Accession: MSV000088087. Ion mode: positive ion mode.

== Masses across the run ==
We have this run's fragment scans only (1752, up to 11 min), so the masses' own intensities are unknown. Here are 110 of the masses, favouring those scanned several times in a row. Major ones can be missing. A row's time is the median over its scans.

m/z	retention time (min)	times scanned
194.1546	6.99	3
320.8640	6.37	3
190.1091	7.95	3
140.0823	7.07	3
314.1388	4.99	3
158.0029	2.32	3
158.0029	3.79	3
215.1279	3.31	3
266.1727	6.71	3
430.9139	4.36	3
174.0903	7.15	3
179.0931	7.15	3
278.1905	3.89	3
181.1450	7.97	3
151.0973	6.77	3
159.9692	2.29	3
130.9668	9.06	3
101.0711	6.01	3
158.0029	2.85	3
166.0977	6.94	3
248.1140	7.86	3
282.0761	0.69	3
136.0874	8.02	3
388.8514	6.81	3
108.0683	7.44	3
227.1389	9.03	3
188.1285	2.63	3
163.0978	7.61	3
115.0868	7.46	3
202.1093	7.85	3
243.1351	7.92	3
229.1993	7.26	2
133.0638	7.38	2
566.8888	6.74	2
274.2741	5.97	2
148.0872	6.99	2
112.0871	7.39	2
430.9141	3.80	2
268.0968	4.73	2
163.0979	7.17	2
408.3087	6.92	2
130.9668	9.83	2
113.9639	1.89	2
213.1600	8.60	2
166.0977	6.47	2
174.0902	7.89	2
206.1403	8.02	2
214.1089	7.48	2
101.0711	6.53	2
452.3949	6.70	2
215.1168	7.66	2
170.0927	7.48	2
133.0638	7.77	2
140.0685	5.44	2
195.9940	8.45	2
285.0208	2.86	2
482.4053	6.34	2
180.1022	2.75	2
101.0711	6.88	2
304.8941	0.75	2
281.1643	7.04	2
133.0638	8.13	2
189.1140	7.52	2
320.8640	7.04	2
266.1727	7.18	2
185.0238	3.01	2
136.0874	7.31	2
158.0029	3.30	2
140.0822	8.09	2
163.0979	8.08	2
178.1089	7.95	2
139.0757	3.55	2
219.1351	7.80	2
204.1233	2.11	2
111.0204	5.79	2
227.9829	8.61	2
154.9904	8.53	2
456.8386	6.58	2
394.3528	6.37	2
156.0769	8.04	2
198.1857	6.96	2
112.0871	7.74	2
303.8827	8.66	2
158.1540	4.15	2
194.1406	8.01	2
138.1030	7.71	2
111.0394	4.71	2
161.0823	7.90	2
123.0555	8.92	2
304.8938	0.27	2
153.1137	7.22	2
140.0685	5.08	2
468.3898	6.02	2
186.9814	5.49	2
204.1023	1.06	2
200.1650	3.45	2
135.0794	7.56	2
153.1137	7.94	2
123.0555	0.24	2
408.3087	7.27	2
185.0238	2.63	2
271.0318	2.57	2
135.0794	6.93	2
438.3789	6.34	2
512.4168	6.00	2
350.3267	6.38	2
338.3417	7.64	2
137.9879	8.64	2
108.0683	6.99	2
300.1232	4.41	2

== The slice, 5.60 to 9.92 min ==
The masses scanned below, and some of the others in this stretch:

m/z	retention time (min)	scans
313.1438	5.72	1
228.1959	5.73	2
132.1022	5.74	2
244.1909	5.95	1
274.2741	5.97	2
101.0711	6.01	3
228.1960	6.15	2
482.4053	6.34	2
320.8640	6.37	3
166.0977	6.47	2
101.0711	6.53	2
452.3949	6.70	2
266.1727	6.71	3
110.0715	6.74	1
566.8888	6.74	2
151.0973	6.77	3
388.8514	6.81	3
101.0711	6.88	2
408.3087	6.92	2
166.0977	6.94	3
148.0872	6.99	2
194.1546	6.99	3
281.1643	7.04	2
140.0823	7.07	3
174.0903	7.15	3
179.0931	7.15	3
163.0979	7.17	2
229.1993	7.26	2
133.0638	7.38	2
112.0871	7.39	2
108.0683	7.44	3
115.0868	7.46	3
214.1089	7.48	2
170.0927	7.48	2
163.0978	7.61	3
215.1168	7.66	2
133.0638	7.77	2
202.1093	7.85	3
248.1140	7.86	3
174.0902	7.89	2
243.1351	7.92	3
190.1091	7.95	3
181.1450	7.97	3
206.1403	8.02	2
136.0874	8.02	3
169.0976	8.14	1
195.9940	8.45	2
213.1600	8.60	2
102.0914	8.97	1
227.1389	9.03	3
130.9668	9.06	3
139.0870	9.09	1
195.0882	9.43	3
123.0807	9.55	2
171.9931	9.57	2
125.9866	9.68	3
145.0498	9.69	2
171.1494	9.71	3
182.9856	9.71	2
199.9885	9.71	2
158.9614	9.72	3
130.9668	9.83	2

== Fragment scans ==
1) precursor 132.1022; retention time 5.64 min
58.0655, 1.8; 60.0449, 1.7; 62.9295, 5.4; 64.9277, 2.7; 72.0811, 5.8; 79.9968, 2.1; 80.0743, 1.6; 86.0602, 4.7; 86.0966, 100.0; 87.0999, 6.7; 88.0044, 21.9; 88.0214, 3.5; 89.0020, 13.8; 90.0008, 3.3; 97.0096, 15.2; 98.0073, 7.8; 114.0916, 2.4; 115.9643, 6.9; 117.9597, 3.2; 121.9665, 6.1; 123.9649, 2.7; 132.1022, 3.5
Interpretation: Composition C6H14NO2+; not identified further. May be an in-source fragment.

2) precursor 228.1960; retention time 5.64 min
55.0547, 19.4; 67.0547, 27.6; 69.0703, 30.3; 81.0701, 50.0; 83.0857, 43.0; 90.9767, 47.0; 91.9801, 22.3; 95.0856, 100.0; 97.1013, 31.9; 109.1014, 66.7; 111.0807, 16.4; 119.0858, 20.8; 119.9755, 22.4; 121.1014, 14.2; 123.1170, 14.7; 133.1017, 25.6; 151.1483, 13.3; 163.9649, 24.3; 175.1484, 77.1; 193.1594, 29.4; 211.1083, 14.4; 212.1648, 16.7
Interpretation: Composition C13H26NO2+; not identified further.

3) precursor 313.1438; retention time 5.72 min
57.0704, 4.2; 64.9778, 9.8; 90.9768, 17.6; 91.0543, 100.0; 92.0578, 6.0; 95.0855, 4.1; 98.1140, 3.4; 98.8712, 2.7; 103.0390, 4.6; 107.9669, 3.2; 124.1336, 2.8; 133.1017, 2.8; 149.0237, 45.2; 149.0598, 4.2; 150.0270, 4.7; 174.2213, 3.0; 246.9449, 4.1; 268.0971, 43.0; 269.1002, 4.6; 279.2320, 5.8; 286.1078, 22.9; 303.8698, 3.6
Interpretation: [M+H]+ of C19H20O4; a weak lead is Benzyl butyl phthalate, CCCCOC(=O)c1ccccc1C(=O)OCc1ccccc1 or something close to it.

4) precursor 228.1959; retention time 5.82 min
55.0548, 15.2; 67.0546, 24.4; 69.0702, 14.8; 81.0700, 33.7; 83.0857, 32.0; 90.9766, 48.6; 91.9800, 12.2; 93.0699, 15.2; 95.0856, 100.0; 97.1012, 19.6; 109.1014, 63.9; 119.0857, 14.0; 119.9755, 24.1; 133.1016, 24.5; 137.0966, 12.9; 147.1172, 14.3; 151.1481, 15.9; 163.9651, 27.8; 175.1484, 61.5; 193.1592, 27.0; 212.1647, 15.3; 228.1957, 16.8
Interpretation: Peaks explained: 109.1014 C8H13+, 95.0856 C7H11+. Composition C13H26NO2+; not identified further.

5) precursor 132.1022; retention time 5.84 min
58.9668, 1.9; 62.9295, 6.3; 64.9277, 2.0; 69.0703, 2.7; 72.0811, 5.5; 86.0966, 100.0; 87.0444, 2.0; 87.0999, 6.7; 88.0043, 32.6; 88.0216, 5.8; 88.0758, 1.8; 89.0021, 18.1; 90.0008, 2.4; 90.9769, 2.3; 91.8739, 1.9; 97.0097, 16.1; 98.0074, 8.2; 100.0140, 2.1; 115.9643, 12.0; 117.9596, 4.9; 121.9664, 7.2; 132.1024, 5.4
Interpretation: C6H14NO2+; most likely C6H13NO2 as [M+H]+. No structure assigned.
Possible structures for C6H13NO2 [M+H]+ (probability): Leucine, CC(C)CC(N)C(=O)O (0.13); Isoleucine, CCC(C)C(N)C(=O)O (0.06); Norleucine, CCCCC(N)C(=O)O (0.04); something else (0.77)

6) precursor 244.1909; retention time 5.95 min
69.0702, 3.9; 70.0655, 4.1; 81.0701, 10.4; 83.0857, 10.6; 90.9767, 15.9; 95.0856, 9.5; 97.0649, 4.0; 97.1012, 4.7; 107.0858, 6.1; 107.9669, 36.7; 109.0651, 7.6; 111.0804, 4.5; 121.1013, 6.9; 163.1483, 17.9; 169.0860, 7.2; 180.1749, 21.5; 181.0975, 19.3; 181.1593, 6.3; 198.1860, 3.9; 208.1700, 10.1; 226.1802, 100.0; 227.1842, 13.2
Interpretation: C13H26NO3+; most likely C13H25NO3 as [M+H]+. No structure assigned.
Possible structures for C13H25NO3 [M+H]+ (probability): 13-amino-13-oxotridecanoic acid, NC(=O)CCCCCCCCCCCC(=O)O (in silico) (0.13); N-Undecanoylglycine, CCCCCCCCCCC(=O)NCC(=O)O (0.05); something else (0.82)

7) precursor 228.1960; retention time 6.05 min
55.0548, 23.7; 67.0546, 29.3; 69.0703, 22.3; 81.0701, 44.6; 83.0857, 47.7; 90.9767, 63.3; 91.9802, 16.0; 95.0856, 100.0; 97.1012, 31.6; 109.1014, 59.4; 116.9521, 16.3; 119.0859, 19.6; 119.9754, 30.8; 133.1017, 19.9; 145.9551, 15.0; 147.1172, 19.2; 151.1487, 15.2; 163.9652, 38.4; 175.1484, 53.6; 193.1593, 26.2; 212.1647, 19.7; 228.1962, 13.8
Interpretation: Composition C13H26NO2+; not identified further.

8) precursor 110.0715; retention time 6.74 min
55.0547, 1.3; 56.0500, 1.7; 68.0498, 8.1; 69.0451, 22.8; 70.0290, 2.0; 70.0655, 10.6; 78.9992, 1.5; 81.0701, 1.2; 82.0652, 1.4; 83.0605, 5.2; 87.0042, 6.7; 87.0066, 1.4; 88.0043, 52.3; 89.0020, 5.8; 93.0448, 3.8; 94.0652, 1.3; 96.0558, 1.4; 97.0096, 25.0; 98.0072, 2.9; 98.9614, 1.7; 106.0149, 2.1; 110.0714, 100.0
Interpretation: Composition C5H8N3+; not identified further. A better scan would help confirm this.

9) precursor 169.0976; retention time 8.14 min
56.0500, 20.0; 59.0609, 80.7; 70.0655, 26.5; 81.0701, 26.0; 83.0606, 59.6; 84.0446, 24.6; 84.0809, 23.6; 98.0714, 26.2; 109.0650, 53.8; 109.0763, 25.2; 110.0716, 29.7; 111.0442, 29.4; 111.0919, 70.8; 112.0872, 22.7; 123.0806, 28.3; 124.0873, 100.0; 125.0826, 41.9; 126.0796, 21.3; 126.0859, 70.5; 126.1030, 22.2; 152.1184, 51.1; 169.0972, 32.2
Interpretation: Losses from the precursor: C2H4O2 to 109.0763. Ion formula probably C8H13N2O2+. The call may need more than this one scan.

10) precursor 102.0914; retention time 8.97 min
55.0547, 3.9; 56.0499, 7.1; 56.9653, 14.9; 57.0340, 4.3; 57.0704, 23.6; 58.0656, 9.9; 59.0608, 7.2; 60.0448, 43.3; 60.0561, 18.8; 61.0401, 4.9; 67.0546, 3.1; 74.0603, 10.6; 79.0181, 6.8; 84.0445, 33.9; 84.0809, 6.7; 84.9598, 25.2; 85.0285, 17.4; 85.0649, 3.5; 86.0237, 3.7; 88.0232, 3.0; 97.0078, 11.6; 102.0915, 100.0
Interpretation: Losses from the precursor: C2H4 to 74.0603, C3H6 to 60.0448, CH3NO to 57.0704, C2H6O to 56.0499. Assigned product ions: 60.0448 C2H6NO+, 57.0704 C4H9+. Composition C5H12NO+; not identified further.

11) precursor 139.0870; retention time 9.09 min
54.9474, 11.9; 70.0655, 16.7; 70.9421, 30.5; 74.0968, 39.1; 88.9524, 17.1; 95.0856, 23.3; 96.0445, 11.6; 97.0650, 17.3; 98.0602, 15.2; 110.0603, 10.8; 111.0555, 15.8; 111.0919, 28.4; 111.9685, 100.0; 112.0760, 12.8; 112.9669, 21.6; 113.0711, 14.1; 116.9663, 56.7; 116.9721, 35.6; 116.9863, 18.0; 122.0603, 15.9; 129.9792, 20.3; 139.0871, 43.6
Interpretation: Losses from the precursor: NH3 to 122.0603, HCN to 112.0760, CO to 111.0919, C2H4 to 111.0555. Low-mass fragments fit 111.0919 C6H11N2+, 97.0650 C6H9O+, 95.0856 C7H11+, 74.0968 C4H12N+, 70.0655 C4H8N+. Commonly read as 70.0655 (proline immonium), though other structures fit.

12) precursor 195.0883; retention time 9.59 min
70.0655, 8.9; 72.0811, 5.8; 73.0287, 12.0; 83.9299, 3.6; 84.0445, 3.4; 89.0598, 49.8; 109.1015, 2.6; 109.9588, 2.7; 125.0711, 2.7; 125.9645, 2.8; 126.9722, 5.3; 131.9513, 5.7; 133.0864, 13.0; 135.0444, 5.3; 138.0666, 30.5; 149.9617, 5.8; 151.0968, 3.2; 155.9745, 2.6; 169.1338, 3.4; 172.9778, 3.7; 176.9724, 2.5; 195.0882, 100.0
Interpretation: Low-mass fragments fit 138.0666 C6H8N3O+, 133.0864 C6H13O3+, 89.0598 C4H9O2+, 73.0287 C3H5O2+, 70.0655 C4H8N+. Commonly read as 133.0864 (polyethylene glycol unit), 89.0598 (polyethylene glycol unit), 70.0655 (proline immonium), though other structures fit. Ranked ion formulas (unconfirmed): C8H11N4O2+, score 0.29.

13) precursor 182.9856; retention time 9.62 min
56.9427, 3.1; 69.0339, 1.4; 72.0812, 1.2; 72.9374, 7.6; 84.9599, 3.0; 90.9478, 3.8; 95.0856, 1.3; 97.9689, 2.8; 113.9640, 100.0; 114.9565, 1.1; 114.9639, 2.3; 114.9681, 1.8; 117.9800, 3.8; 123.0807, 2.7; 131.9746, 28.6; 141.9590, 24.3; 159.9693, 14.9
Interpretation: Reads as inorganic or metal-containing ion.

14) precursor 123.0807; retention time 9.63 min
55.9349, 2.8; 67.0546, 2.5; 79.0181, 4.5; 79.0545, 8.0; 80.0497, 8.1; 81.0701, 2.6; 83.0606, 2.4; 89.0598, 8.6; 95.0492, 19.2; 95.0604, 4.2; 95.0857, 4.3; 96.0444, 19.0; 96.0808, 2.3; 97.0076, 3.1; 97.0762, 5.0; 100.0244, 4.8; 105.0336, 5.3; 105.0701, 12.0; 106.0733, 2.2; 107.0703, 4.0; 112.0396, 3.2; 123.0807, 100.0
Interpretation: Losses from the precursor: H2O to 105.0701, CO to 95.0857, C2H4 to 95.0492, C2H2O to 81.0701. Fragments: 105.0701 C8H9+, 95.0857 C7H11+, 95.0492 C6H7O+, 81.0701 C6H9+, 79.0545 C6H7+, 79.0181 C5H3O+. C8H11O+; most likely C8H10O as [M+H]+. No structure assigned.

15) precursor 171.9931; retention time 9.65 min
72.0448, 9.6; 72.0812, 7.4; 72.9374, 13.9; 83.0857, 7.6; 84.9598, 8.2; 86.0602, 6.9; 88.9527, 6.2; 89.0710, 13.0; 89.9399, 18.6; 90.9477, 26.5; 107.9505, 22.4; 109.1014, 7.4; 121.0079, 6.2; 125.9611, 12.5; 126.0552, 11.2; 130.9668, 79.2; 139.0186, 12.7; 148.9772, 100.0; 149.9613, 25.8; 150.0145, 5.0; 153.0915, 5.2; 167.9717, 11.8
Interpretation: Reads as inorganic or metal-containing ion.

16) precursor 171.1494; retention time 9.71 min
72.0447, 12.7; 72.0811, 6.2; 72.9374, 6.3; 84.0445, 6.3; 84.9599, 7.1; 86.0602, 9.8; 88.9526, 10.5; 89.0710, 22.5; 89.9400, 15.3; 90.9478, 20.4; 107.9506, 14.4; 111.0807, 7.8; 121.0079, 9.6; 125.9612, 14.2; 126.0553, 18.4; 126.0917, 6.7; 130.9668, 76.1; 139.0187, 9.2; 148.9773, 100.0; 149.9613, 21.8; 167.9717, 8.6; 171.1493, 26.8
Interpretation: Assigned product ions: 111.0807 C7H11O+, 89.0710 C3H9N2O+, 86.0602 C4H8NO+, 72.0447 C3H6NO+. Ion formula probably C9H19N2O+. Much of the strong signal is not assigned to this ion.

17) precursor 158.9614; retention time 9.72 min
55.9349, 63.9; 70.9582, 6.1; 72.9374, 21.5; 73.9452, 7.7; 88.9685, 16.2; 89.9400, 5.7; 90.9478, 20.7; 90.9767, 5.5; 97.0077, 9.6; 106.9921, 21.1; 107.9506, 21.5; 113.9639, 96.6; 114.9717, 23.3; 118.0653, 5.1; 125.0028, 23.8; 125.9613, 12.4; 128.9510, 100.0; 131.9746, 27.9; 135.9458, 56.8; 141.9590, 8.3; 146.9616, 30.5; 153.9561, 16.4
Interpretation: Reads as salt cluster ion.

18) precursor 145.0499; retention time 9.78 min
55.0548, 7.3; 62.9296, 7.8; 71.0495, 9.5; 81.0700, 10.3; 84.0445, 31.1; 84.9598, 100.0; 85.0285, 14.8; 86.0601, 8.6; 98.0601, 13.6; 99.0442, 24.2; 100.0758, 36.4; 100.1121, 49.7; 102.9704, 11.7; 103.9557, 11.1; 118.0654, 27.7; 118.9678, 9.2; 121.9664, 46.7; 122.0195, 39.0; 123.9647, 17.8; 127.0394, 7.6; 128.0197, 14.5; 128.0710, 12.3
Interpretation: Losses from the precursor: CH2O2 to 99.0442, C2H4O2 to 85.0285. Composition C6H9O4+; not identified further. Much of the strong signal is not assigned to this ion.

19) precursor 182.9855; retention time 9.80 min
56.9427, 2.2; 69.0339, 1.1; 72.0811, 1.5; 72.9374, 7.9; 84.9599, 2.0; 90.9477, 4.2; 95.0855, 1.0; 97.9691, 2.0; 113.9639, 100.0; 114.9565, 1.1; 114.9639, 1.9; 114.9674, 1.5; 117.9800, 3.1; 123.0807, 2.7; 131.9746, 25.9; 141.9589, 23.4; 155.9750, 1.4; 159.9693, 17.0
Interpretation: Reads as inorganic or metal-containing ion.

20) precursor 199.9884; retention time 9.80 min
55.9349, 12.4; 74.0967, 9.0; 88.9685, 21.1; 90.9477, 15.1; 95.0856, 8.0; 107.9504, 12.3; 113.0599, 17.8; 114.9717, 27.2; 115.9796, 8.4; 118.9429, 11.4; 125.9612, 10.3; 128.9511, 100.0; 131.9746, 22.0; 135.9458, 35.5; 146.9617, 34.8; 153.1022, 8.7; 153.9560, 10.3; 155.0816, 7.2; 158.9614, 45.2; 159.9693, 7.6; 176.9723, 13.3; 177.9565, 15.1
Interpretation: Reads as inorganic or metal-containing ion.

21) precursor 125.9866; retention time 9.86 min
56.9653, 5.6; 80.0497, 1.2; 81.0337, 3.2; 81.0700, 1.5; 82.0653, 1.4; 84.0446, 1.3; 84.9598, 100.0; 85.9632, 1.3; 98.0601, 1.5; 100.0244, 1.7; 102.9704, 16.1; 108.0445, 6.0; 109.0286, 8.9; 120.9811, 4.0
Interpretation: Reads as calcium adduct ion (CaC3H4NO2+).

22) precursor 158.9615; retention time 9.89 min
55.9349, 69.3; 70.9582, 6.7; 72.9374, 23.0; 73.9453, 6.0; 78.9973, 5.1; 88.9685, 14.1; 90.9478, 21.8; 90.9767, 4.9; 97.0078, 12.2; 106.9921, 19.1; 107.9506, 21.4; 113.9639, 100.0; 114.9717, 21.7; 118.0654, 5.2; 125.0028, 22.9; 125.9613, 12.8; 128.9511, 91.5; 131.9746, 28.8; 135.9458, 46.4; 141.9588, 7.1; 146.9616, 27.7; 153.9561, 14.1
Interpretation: Reads as salt cluster ion.

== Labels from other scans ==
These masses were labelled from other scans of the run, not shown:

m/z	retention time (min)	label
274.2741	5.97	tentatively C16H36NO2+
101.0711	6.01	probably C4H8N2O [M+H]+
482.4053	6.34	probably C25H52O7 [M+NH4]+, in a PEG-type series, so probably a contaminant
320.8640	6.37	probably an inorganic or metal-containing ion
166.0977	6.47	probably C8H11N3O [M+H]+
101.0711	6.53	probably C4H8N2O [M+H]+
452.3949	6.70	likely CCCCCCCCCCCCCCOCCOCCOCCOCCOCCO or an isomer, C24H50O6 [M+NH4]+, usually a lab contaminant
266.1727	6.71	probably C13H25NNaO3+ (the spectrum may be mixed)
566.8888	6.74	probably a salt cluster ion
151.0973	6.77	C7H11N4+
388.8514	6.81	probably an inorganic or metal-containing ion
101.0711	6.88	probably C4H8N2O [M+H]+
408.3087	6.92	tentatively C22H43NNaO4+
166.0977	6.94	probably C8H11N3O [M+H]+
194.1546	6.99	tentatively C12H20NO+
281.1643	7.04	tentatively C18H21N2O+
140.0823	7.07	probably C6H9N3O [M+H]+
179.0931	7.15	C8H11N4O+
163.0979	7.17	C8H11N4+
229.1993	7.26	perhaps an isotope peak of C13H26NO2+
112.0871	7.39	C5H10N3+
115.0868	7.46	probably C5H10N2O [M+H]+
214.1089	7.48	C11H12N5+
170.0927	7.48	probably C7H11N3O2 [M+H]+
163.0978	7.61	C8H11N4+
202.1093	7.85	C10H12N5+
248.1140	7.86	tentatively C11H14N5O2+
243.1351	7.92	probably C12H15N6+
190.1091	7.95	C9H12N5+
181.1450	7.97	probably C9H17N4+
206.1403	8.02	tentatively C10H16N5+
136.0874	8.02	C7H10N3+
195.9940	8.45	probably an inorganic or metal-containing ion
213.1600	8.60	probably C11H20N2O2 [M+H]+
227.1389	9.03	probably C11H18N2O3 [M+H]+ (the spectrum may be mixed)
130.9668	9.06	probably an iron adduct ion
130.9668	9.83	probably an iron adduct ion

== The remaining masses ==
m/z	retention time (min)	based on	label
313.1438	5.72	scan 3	tentatively Benzyl butyl phthalate or an isomer, C19H20O4 [M+H]+, usually a lab contaminant
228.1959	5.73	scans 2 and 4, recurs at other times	C13H26NO2+ (perhaps background, or a peak's tail)
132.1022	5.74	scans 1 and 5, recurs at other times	probably C6H13NO2 [M+H]+ (perhaps background, or a peak's tail)
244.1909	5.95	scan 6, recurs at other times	probably C13H25NO3 [M+H]+ (perhaps background, or a peak's tail)
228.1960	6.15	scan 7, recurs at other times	C13H26NO2+ (perhaps background, or a peak's tail)
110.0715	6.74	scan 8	probably C5H8N3+
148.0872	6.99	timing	probably [M+H-H2O]+ of the molecule that gives 166.0977 (C8H11N3O)
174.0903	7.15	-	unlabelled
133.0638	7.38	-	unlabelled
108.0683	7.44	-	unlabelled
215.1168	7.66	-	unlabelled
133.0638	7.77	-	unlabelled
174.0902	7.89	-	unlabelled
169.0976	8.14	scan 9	tentatively C8H13N2O2+
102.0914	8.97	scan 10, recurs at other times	probably C5H12NO+ (perhaps background, or a peak's tail)
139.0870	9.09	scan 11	unlabelled
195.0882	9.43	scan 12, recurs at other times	unlabelled (perhaps background, or a peak's tail)
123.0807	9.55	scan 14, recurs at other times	probably C8H10O [M+H]+ (perhaps background, or a peak's tail)
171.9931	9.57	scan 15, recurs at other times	probably an inorganic or metal-containing ion (perhaps background, or a peak's tail)
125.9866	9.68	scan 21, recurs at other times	probably a calcium adduct ion (perhaps background, or a peak's tail)
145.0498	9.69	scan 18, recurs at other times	probably C6H9O4+ (the spectrum may be mixed) (perhaps background, or a peak's tail)
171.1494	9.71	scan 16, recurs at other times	tentatively C9H19N2O+ (the spectrum may be mixed) (perhaps background, or a peak's tail)
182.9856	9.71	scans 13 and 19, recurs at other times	probably an inorganic or metal-containing ion (perhaps background, or a peak's tail)
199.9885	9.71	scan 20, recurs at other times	probably an inorganic or metal-containing ion (perhaps background, or a peak's tail)
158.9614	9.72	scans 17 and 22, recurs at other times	probably a salt cluster ion (perhaps background, or a peak's tail)

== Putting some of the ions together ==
- At 6.94 min, 2 masses probably come from one molecule, C8H11N3O: 166.0977 [M+H]+ and 148.0872 [M+H-H2O]+.